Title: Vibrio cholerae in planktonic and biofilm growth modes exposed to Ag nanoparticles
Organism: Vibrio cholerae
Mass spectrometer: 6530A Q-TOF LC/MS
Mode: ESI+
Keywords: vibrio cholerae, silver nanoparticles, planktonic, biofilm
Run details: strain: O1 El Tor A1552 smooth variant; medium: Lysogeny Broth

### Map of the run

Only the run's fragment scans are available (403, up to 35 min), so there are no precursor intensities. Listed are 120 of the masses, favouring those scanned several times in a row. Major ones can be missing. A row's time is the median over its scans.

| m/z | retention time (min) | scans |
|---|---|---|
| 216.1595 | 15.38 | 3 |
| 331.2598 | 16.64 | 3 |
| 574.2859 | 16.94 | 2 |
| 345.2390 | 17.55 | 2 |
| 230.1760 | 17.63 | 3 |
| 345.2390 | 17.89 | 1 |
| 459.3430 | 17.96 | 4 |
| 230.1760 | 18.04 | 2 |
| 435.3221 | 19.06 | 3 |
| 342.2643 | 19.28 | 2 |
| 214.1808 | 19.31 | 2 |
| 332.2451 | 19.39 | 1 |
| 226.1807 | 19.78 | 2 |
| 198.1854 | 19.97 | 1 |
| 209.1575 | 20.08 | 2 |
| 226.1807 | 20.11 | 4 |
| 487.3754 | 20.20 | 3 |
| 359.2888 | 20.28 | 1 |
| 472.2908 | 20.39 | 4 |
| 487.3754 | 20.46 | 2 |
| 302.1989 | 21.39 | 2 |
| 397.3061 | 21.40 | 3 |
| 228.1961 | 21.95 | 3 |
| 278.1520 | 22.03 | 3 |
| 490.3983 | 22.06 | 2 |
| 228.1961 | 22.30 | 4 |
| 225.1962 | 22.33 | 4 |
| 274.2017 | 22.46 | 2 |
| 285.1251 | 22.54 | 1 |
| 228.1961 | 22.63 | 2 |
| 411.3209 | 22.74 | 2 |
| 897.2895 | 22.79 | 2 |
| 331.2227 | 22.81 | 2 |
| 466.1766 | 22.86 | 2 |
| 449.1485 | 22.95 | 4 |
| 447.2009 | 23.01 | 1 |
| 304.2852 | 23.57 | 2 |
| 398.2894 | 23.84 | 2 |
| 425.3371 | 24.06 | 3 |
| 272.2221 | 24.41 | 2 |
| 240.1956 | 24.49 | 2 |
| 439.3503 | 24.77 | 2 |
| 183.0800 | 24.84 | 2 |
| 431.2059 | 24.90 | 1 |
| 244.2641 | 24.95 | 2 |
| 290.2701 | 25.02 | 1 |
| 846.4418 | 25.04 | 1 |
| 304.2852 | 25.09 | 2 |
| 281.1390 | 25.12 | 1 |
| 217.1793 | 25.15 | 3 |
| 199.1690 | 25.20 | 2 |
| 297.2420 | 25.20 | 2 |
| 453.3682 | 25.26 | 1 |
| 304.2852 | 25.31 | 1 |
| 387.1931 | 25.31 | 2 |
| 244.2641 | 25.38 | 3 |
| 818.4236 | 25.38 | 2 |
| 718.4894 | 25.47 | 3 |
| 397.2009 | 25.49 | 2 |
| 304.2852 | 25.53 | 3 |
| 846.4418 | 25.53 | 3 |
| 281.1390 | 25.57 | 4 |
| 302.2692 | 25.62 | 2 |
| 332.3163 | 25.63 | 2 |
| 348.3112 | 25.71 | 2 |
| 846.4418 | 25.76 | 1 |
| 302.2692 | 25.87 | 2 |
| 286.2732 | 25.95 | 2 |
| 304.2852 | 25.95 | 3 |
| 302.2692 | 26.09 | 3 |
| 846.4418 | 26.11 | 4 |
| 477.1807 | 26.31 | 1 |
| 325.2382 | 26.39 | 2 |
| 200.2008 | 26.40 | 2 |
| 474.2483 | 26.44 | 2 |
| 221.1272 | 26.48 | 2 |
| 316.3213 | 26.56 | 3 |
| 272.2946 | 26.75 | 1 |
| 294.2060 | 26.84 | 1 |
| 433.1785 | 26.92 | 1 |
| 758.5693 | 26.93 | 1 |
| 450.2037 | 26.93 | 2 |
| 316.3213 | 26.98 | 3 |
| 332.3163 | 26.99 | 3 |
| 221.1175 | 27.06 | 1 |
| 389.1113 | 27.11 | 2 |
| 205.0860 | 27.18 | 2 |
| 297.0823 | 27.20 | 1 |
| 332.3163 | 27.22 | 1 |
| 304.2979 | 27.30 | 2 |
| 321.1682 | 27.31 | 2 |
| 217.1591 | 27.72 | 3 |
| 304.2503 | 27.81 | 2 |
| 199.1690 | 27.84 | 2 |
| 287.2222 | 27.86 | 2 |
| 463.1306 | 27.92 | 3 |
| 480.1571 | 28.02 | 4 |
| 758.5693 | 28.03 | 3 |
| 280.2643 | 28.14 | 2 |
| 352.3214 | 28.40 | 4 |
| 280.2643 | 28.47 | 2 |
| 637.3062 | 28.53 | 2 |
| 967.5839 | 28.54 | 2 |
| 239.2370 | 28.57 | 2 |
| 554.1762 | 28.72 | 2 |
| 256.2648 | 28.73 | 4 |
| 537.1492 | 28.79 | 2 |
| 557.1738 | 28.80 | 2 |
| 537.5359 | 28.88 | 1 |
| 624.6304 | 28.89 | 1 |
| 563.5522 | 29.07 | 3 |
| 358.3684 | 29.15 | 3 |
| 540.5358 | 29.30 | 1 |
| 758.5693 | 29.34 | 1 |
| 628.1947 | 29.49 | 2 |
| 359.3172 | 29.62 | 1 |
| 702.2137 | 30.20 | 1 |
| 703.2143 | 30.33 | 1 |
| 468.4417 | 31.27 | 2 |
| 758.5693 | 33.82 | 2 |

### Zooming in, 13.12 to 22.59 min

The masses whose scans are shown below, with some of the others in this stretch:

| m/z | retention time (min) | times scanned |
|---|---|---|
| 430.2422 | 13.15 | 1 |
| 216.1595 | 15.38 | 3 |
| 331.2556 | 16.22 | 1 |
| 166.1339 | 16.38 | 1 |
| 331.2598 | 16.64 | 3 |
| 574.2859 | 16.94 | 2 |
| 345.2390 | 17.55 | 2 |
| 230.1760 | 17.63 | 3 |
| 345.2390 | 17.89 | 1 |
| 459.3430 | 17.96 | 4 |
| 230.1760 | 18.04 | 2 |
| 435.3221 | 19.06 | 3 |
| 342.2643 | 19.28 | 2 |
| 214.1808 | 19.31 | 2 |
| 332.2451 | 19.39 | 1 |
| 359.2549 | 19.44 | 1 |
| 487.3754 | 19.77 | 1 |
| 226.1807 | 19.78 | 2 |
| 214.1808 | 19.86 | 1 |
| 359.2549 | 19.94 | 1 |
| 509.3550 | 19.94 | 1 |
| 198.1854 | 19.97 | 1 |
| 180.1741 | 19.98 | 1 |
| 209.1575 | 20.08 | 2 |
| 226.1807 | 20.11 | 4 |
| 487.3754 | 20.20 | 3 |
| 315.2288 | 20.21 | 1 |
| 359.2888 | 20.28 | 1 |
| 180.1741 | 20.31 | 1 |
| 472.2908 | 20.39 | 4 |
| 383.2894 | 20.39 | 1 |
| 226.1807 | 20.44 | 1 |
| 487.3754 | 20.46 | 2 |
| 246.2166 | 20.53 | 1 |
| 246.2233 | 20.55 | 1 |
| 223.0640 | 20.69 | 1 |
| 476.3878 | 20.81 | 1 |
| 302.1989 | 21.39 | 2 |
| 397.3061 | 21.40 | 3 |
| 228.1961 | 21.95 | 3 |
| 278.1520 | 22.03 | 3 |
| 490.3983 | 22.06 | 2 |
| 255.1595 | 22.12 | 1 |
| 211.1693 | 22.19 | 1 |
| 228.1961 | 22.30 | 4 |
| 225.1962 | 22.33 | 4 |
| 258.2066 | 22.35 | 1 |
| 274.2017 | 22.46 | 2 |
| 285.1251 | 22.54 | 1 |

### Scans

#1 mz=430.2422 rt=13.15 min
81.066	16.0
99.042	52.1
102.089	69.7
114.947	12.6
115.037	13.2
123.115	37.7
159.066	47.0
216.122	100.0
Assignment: Likely COC(=O)CCC(=O)OCCN1C(C)(C)CC(OC(=O)CCC(=O)OC)CC1(C)C (C21H35NO8, [M+H]+).
Ranked candidates for C21H35NO8 [M+H]+: COC(=O)CCC(=O)OCCN1C(C)(C)CC(OC(=O)CCC(=O)OC)CC1(C)C 0.75; none of these 0.25
Fragment ions: 115.037 C5H7O3+ (piece *C(=O)CCC(=O)OC); 123.115 C9H15+; 159.066 C10H9NO+•; 216.122 C10H18NO4+

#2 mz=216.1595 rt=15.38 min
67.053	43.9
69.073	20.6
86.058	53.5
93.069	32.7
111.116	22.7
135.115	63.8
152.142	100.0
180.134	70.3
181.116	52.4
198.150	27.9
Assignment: Ion C11H22NO3+, likely [M+H]+ of C11H21NO3; structure open.
Fragment ions: 67.053 C5H7+ loss of C6H15NO3; 86.058 C4H8NO+ loss of C7H14O2; 93.069 C7H9+; 111.116 C8H15+ loss of C3H7NO3; 135.115 C10H15+; 152.142 C10H18N+ loss of CH2O2 + H2O

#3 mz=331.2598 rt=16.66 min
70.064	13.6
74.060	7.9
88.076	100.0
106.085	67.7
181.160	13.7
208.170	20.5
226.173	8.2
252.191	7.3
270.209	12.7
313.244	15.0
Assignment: Ion formula probably C17H35N2O4+. A better scan would help confirm this.
Fragment ions: 70.064 C4H8N+; 74.060 C3H8NO+; 88.076 C4H10NO+; 106.085 C4H12NO2+

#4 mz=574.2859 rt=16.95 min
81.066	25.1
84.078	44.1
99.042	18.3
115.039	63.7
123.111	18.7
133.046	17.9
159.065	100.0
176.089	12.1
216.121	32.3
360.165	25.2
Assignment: Ion formula probably C27H44NO12+. A better scan would help confirm this.
Fragment ions: 99.042 C5H7O2+; 115.039 C5H7O3+; 159.065 C7H11O4+; 216.121 C10H18NO4+; 360.165 C16H26NO8+

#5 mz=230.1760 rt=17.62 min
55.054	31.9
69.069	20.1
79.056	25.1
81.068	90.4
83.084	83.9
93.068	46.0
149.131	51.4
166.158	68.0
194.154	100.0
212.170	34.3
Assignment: Ion C12H24NO3+, likely [M+H]+ of C12H23NO3; structure open. Likely class: Fatty Acyls.
Ranked candidates for C12H23NO3 [M+H]+: 12-amino-12-oxododecanoic acid, NC(=O)CCCCCCCCCCC(=O)O (in silico) 0.20; none of these 0.80
Fragment ions: 55.054 C4H7+ loss of C8H17NO3; 69.069 C5H9+ loss of C7H15NO3; 81.068 C6H9+ loss of C6H15NO3; 83.084 C6H11+ loss of C6H13NO3; 149.131 C11H17+; 166.158 C11H20N+ loss of CH2O2 + H2O; 194.154 C12H20NO+ loss of 2 H2O

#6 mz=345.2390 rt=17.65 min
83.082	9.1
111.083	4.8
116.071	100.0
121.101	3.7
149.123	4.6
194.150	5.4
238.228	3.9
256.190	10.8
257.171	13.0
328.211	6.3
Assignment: Ion C17H33N2O5+, likely [M+H]+ of C17H32N2O5; structure open. Likely class: Carboxylic acids and derivatives. A better scan would help confirm this.
Fragment ions: 116.071 C5H10NO2+; 256.190 C14H26NO3+ loss of C3H7NO2; 328.211 C17H30NO5+ loss of NH3

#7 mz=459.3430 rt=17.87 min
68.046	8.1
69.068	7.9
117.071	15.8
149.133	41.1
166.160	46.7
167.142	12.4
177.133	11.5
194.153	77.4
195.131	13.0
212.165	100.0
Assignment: The ion is C24H47N2O6+. Another ion of the same compound would help confirm this.

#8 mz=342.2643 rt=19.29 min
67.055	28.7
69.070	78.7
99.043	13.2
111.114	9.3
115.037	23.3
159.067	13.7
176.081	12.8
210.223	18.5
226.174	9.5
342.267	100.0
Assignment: Tentative formulas, best first: C19H36NO4+ 0.53. Assuming C19H36NO4+: assigned ions: 99.043 C5H7O2+, 69.070 C5H9+, 67.055 C5H7+. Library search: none.

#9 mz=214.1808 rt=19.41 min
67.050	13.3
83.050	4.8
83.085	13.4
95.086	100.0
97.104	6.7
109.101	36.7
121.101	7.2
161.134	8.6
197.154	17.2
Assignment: Ion C12H24NO2+, likely [M+NH4]+ of C12H20O2; structure open.
Ranked candidates for C12H20O2 [M+NH4]+: deca-4,8-dienyl acetate, CC=CCCC=CCCCOC(C)=O 0.14; none of these 0.86
Fragment ions: 83.050 C5H7O+ loss of C7H17NO; 83.085 C6H11+ loss of C6H13NO2; 95.086 C7H11+ loss of C5H13NO2; 109.101 C8H13+ loss of C4H11NO2; 121.101 C9H13+

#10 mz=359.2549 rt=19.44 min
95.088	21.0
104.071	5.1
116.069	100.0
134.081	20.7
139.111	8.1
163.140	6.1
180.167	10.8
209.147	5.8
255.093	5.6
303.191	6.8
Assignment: Ion formula probably C18H35N2O5+.
Fragment ions: 104.071 C4H10NO2+; 116.069 C5H10NO2+; 134.081 C5H12NO3+; 139.111 C9H15O+; 303.191 C14H27N2O5+ loss of C4H8

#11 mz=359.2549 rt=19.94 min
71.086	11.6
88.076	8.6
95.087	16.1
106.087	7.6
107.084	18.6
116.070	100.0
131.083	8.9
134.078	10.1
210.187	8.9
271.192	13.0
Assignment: Ion formula probably C18H35N2O5+. A better scan would help confirm this.
Fragment ions: 88.076 C4H10NO+; 106.087 C4H12NO2+; 116.070 C5H10NO2+; 271.192 C18H25NO+•

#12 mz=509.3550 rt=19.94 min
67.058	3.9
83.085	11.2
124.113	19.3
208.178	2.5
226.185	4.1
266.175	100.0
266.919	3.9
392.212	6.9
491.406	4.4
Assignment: Ion formula probably C26H50N2NaO6+. Another ion of the same compound would help confirm this.
Fragment ions: 83.085 C6H11+; 266.175 C15H24NO3+

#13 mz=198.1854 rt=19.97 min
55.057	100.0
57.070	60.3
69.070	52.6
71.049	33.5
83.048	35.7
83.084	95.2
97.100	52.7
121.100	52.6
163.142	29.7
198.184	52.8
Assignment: The ion is C12H24NO+.
Fragment ions: 57.070 C4H9+ loss of C8H15NO; 69.070 C5H9+ loss of C7H15NO; 71.049 C4H7O+ loss of C8H17N; 83.048 C5H7O+ loss of C7H17N; 83.084 C6H11+ loss of C6H13NO; 97.100 C7H13+ loss of C5H11NO; 121.100 C9H13+; 198.184 C12H24NO+ (precursor)

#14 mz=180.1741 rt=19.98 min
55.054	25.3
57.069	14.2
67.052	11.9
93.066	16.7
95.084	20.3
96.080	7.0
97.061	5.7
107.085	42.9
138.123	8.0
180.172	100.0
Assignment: Ion C12H22N+, likely [M+H]+ of C12H21N; structure open.
Fragment ions: 55.054 C4H7+ loss of C8H15N; 57.069 C4H9+ loss of C8H13N; 96.080 C6H10N+ loss of C6H12; 107.085 C8H11+ loss of C4H11N; 180.172 C12H22N+ (precursor)

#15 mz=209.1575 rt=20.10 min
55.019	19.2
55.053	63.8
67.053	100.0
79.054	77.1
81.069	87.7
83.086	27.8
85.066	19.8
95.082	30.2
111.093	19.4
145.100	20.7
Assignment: Formula: undetermined. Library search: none.

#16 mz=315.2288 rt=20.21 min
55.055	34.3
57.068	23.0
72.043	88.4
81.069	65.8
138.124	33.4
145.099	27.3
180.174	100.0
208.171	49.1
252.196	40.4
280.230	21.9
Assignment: Ion formula probably C16H31N2O4+. A better scan would help confirm this.
Fragment ions: 72.043 C3H6NO+; 81.069 C6H9+; 180.174 C12H22N+ loss of C4H9NO4; 252.196 C15H26NO2+ loss of CH5NO2

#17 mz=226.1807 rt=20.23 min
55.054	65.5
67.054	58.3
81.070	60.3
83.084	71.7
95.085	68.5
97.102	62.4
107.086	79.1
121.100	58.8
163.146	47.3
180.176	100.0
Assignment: The ion is C13H24NO2+.
Fragment ions: 55.054 C4H7+ loss of C9H17NO2; 67.054 C5H7+ loss of C8H17NO2; 81.070 C6H9+ loss of C7H15NO2; 95.085 C7H11+ loss of C6H13NO2; 107.086 C8H11+ loss of C5H13NO2; 121.100 C9H13+ loss of C4H11NO2; 163.146 C12H19+ loss of CH5NO2

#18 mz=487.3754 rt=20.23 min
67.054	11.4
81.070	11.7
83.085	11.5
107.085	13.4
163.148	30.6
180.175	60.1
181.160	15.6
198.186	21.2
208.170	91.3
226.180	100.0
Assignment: Ion formula probably C26H51N2O6+.
Fragment ions: 67.054 C5H7+; 81.070 C6H9+; 83.085 C6H11+; 107.085 C8H11+; 163.148 C12H19+; 180.175 C12H22N+; 208.170 C13H22NO+; 226.180 C13H24NO2+

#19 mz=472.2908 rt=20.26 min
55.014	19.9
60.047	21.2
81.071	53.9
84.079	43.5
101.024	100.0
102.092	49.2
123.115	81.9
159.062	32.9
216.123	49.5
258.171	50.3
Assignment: Small ions: 102.092 C5H12NO+. Formula: undetermined. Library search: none.

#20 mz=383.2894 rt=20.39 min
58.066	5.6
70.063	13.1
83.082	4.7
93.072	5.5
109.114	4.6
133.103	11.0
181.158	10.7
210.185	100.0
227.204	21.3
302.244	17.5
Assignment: Ion formula probably C21H39N2O4+.
Ranked candidates for C21H38N2O4 [M+H]+: CCCCC1CCC(C(=O)N(CCC(=O)OC)CCN2CCOCC2)CC1 0.11; bis(2,2,6,6-tetramethylpiperidin-4-yl) propanedioate, CC1(C)CC(OC(=O)CC(=O)OC2CC(C)(C)NC(C)(C)C2)CC(C)(C)N1 0.04; none of these 0.85
Fragment ions: 58.066 C3H8N+; 181.158 C12H21O+; 210.185 C13H24NO+ loss of C8H15NO3

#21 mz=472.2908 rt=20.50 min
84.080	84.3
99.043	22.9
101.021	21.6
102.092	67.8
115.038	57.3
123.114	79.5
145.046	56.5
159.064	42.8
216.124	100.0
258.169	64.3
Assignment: Small ions: 84.080 C5H10N+. Formula: undetermined. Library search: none.

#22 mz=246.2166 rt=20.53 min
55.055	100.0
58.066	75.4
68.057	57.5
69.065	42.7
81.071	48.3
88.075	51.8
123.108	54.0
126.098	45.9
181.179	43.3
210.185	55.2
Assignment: Small ions: 88.075 C4H10NO+, 55.055 C4H7+. Formula: undetermined. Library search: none.

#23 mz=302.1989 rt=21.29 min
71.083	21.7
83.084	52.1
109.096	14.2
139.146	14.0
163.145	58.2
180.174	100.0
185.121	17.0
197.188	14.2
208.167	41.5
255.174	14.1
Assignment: Small ions: 139.146 C10H19+, 83.084 C6H11+. Formula: undetermined. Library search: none.

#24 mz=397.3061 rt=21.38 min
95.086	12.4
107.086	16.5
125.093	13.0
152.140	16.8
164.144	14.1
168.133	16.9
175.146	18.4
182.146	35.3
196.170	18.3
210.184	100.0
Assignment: Ion formula probably C22H41N2O4+.

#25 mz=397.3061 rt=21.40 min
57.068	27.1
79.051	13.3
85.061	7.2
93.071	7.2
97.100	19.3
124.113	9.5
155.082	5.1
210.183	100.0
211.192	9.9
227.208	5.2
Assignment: Ion formula probably C22H41N2O4+.
Ranked candidates for C22H40N2O4 [M+H]+: 2-[[(Z)-13-(heptanoylamino)tridec-8-enoyl]amino]acetic acid, CCCCCCC(=O)NCCCCC=CCCCCCCC(=O)NCC(=O)O 0.11; CCCCCCCC(CC)C(=O)C(N)(CC(=O)OC)C1CCC(C)(C)NC1=O 0.06; none of these 0.83
Fragment ions: 97.100 C7H13+; 210.183 C13H24NO+ loss of C9H17NO3

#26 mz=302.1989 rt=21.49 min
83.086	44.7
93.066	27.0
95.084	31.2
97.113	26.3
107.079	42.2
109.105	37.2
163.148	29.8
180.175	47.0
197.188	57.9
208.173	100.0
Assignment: Small ions: 163.148 C12H19+, 83.086 C6H11+. Formula: undetermined. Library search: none.

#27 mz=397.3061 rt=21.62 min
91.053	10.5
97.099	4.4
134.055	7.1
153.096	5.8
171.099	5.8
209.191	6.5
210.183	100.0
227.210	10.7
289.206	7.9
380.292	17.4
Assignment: Ion formula probably C22H41N2O4+.
Ranked candidates for C22H40N2O4 [M+H]+: 2-[[(Z)-13-(heptanoylamino)tridec-8-enoyl]amino]acetic acid, CCCCCCC(=O)NCCCCC=CCCCCCCC(=O)NCC(=O)O 0.13; none of these 0.87
Fragment ions: 91.053 C7H7+; 210.183 C13H24NO+ loss of C9H17NO3; 227.210 C13H27N2O+ loss of C9H14O3

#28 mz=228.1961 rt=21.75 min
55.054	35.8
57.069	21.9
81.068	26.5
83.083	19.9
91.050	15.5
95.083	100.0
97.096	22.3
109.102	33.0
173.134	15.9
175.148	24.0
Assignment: The ion is C13H26NO2+. A better scan would help confirm this. Much of the strong signal is not assigned to this ion.

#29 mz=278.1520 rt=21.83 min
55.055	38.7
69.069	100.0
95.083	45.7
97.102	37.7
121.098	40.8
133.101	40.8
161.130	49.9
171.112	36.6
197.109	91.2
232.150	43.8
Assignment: Small ions: 133.101 C10H13+, 97.102 C7H13+, 69.069 C5H9+, 55.055 C4H7+. Formula: undetermined. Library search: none.

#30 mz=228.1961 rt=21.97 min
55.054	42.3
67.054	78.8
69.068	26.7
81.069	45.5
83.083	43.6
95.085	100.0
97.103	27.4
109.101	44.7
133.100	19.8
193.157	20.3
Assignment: The ion is C13H26NO2+.
Fragment ions: 55.054 C4H7+ loss of C9H19NO2; 67.054 C5H7+ loss of C8H19NO2; 81.069 C6H9+ loss of C7H17NO2; 95.085 C7H11+ loss of C6H15NO2; 109.101 C8H13+ loss of C5H13NO2; 133.100 C10H13+; 193.157 C13H21O+ loss of H2O + NH3

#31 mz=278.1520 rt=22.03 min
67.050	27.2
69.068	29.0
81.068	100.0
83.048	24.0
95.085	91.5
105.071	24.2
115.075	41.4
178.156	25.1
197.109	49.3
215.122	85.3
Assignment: Small ions: 95.085 C7H11+, 69.068 C5H9+. Formula: undetermined. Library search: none.

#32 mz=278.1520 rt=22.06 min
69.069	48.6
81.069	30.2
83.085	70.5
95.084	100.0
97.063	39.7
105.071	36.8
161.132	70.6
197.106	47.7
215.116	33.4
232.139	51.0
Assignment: Small ions: 161.132 C12H17+, 83.085 C6H11+, 69.069 C5H9+. Formula: undetermined. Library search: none.

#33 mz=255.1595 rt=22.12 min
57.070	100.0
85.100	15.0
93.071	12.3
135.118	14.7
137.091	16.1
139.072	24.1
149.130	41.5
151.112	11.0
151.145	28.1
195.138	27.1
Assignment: The ion is C14H23O4+. A better scan would help confirm this.

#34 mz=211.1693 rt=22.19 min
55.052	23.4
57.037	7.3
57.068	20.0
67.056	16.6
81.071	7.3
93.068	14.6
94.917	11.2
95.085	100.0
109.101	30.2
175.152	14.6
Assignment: A weak lead: FA 13:1;O, C13H24O3, [M+H-H2O]+. A better scan would help confirm this.
Fragment ions: 95.085 C7H11+ loss of C6H12O2; 109.101 C8H13+ loss of C5H10O2

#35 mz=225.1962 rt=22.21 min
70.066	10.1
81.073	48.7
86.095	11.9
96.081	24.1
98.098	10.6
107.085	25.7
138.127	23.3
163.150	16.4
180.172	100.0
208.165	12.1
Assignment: Ion C13H25N2O+, likely [M+H]+ of C13H24N2O; structure open. Much of the strong signal is not assigned to this ion.

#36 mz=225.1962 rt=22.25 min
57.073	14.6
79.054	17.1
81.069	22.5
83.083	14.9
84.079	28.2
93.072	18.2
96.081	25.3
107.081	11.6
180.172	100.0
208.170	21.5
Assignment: The ion is C13H25N2O+. A better scan would help confirm this. Much of the strong signal is not assigned to this ion.

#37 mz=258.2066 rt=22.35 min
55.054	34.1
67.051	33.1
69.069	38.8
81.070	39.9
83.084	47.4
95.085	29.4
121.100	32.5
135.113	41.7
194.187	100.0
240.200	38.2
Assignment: Ion formula probably C14H28NO3+.

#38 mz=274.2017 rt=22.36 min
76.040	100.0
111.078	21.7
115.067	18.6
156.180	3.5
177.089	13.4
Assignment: Ion C14H28NO4+, likely [M+H]+ of C14H27NO4; structure open. Likely class: Carboxylic acids and derivatives.
Ranked candidates for C14H27NO4 [M+H]+: 2-(12-hydroxydodecanoylamino)acetic acid, O=C(O)CNC(=O)CCCCCCCCCCCO 0.09; CCCCCCCCCCC(O)C(=O)NCC(=O)O (in silico) 0.06; 3-hydroxylauroyl glycine, CCCCCCCCCC(O)CC(=O)NCC(=O)O (in silico) 0.03; none of these 0.82
Fragment ions: 76.040 C2H6NO2+ loss of C12H22O2

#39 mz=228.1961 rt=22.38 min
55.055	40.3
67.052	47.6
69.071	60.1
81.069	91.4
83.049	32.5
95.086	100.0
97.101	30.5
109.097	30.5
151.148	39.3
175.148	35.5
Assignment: The ion is C13H26NO2+. A better scan would help confirm this.

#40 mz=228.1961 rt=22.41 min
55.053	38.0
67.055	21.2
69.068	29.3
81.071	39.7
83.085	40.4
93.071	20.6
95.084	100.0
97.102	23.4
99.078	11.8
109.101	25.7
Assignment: The ion is C13H26NO2+. A better scan would help confirm this.
Fragment ions: 55.053 C4H7+ loss of C9H19NO2; 67.055 C5H7+ loss of C8H19NO2; 83.085 C6H11+ loss of C7H15NO2; 95.084 C7H11+ loss of C6H15NO2; 109.101 C8H13+ loss of C5H13NO2

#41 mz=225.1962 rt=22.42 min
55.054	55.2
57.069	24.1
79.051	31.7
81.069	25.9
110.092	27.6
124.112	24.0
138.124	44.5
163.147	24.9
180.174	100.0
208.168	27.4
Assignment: The ion is C13H25N2O+. A better scan would help confirm this.
Fragment ions: 55.054 C4H7+ loss of C9H18N2O; 57.069 C4H9+ loss of C9H16N2O; 81.069 C6H9+ loss of C7H16N2O; 124.112 C8H14N+ loss of C5H11NO; 163.147 C12H19+ loss of CH6N2O; 180.174 C12H22N+ loss of CH3NO; 208.168 C13H22NO+ loss of NH3

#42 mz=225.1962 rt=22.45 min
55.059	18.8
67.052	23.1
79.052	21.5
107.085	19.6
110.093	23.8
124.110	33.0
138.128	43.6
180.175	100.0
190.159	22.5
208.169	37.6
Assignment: The ion is C13H25N2O+. A better scan would help confirm this.

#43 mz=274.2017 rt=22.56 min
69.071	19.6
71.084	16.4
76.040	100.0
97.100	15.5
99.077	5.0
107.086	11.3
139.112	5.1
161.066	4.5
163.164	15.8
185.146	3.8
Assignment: The ion is C14H28NO4+. A better scan would help confirm this.

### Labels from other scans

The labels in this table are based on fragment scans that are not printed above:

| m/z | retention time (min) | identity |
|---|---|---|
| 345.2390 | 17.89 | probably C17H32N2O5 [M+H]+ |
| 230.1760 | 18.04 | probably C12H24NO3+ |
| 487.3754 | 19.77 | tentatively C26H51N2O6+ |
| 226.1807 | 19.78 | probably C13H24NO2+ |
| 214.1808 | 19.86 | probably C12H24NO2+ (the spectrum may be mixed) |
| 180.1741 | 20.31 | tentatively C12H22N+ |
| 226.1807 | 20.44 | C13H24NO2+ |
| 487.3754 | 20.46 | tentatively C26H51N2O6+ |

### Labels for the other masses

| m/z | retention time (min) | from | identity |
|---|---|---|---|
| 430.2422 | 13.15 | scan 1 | likely COC(=O)CCC(=O)OCCN1C(C)(C)CC(OC(=O)CCC(=O)OC)CC1(C)C, C21H35NO8 [M+H]+, usually a lab contaminant |
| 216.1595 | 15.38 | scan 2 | probably C11H21NO3 [M+H]+ |
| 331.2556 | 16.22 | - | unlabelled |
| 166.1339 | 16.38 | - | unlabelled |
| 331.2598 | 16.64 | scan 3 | tentatively C17H35N2O4+ |
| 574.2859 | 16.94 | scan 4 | tentatively C27H44NO12+ |
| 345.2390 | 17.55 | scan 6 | probably C17H32N2O5 [M+H]+ |
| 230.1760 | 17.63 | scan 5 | probably C12H23NO3 [M+H]+ |
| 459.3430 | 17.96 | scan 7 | probably C24H47N2O6+ |
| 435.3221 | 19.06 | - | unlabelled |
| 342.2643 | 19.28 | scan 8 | unlabelled |
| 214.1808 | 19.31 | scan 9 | probably C12H20O2 [M+NH4]+ |
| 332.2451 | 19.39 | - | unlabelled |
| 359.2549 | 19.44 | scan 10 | tentatively C18H35N2O5+ |
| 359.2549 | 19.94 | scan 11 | tentatively C18H35N2O5+ |
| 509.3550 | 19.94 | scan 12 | tentatively C26H50N2NaO6+ |
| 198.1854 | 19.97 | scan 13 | C12H24NO+ |
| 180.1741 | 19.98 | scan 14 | probably C12H21N [M+H]+ |
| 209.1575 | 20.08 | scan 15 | unlabelled |
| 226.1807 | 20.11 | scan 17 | C13H24NO2+ |
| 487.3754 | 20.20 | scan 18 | tentatively C26H51N2O6+ |
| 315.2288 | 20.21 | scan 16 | tentatively C16H31N2O4+ |
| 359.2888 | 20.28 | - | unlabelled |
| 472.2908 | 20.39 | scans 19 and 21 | unlabelled |
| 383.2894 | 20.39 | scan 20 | tentatively C21H39N2O4+ |
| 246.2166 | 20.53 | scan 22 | unlabelled |
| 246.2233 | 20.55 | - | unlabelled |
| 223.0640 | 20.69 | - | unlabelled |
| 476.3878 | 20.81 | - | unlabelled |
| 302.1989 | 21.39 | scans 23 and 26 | unlabelled |
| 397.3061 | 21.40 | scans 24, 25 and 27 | tentatively C22H41N2O4+ |
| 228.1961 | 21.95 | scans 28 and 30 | probably C13H26NO2+ (the spectrum may be mixed) |
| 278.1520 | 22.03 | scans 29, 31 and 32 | unlabelled |
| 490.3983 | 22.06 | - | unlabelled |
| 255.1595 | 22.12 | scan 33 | probably C14H23O4+ |
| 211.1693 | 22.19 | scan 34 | tentatively FA 13:1;O, C13H24O3 [M+H-H2O]+ |
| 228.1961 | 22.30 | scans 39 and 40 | probably C13H26NO2+ |
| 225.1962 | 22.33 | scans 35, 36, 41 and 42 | probably C13H24N2O [M+H]+ (the spectrum may be mixed) |
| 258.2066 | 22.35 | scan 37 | tentatively C14H28NO3+ |
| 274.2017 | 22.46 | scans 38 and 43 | probably C14H27NO4 [M+H]+ |
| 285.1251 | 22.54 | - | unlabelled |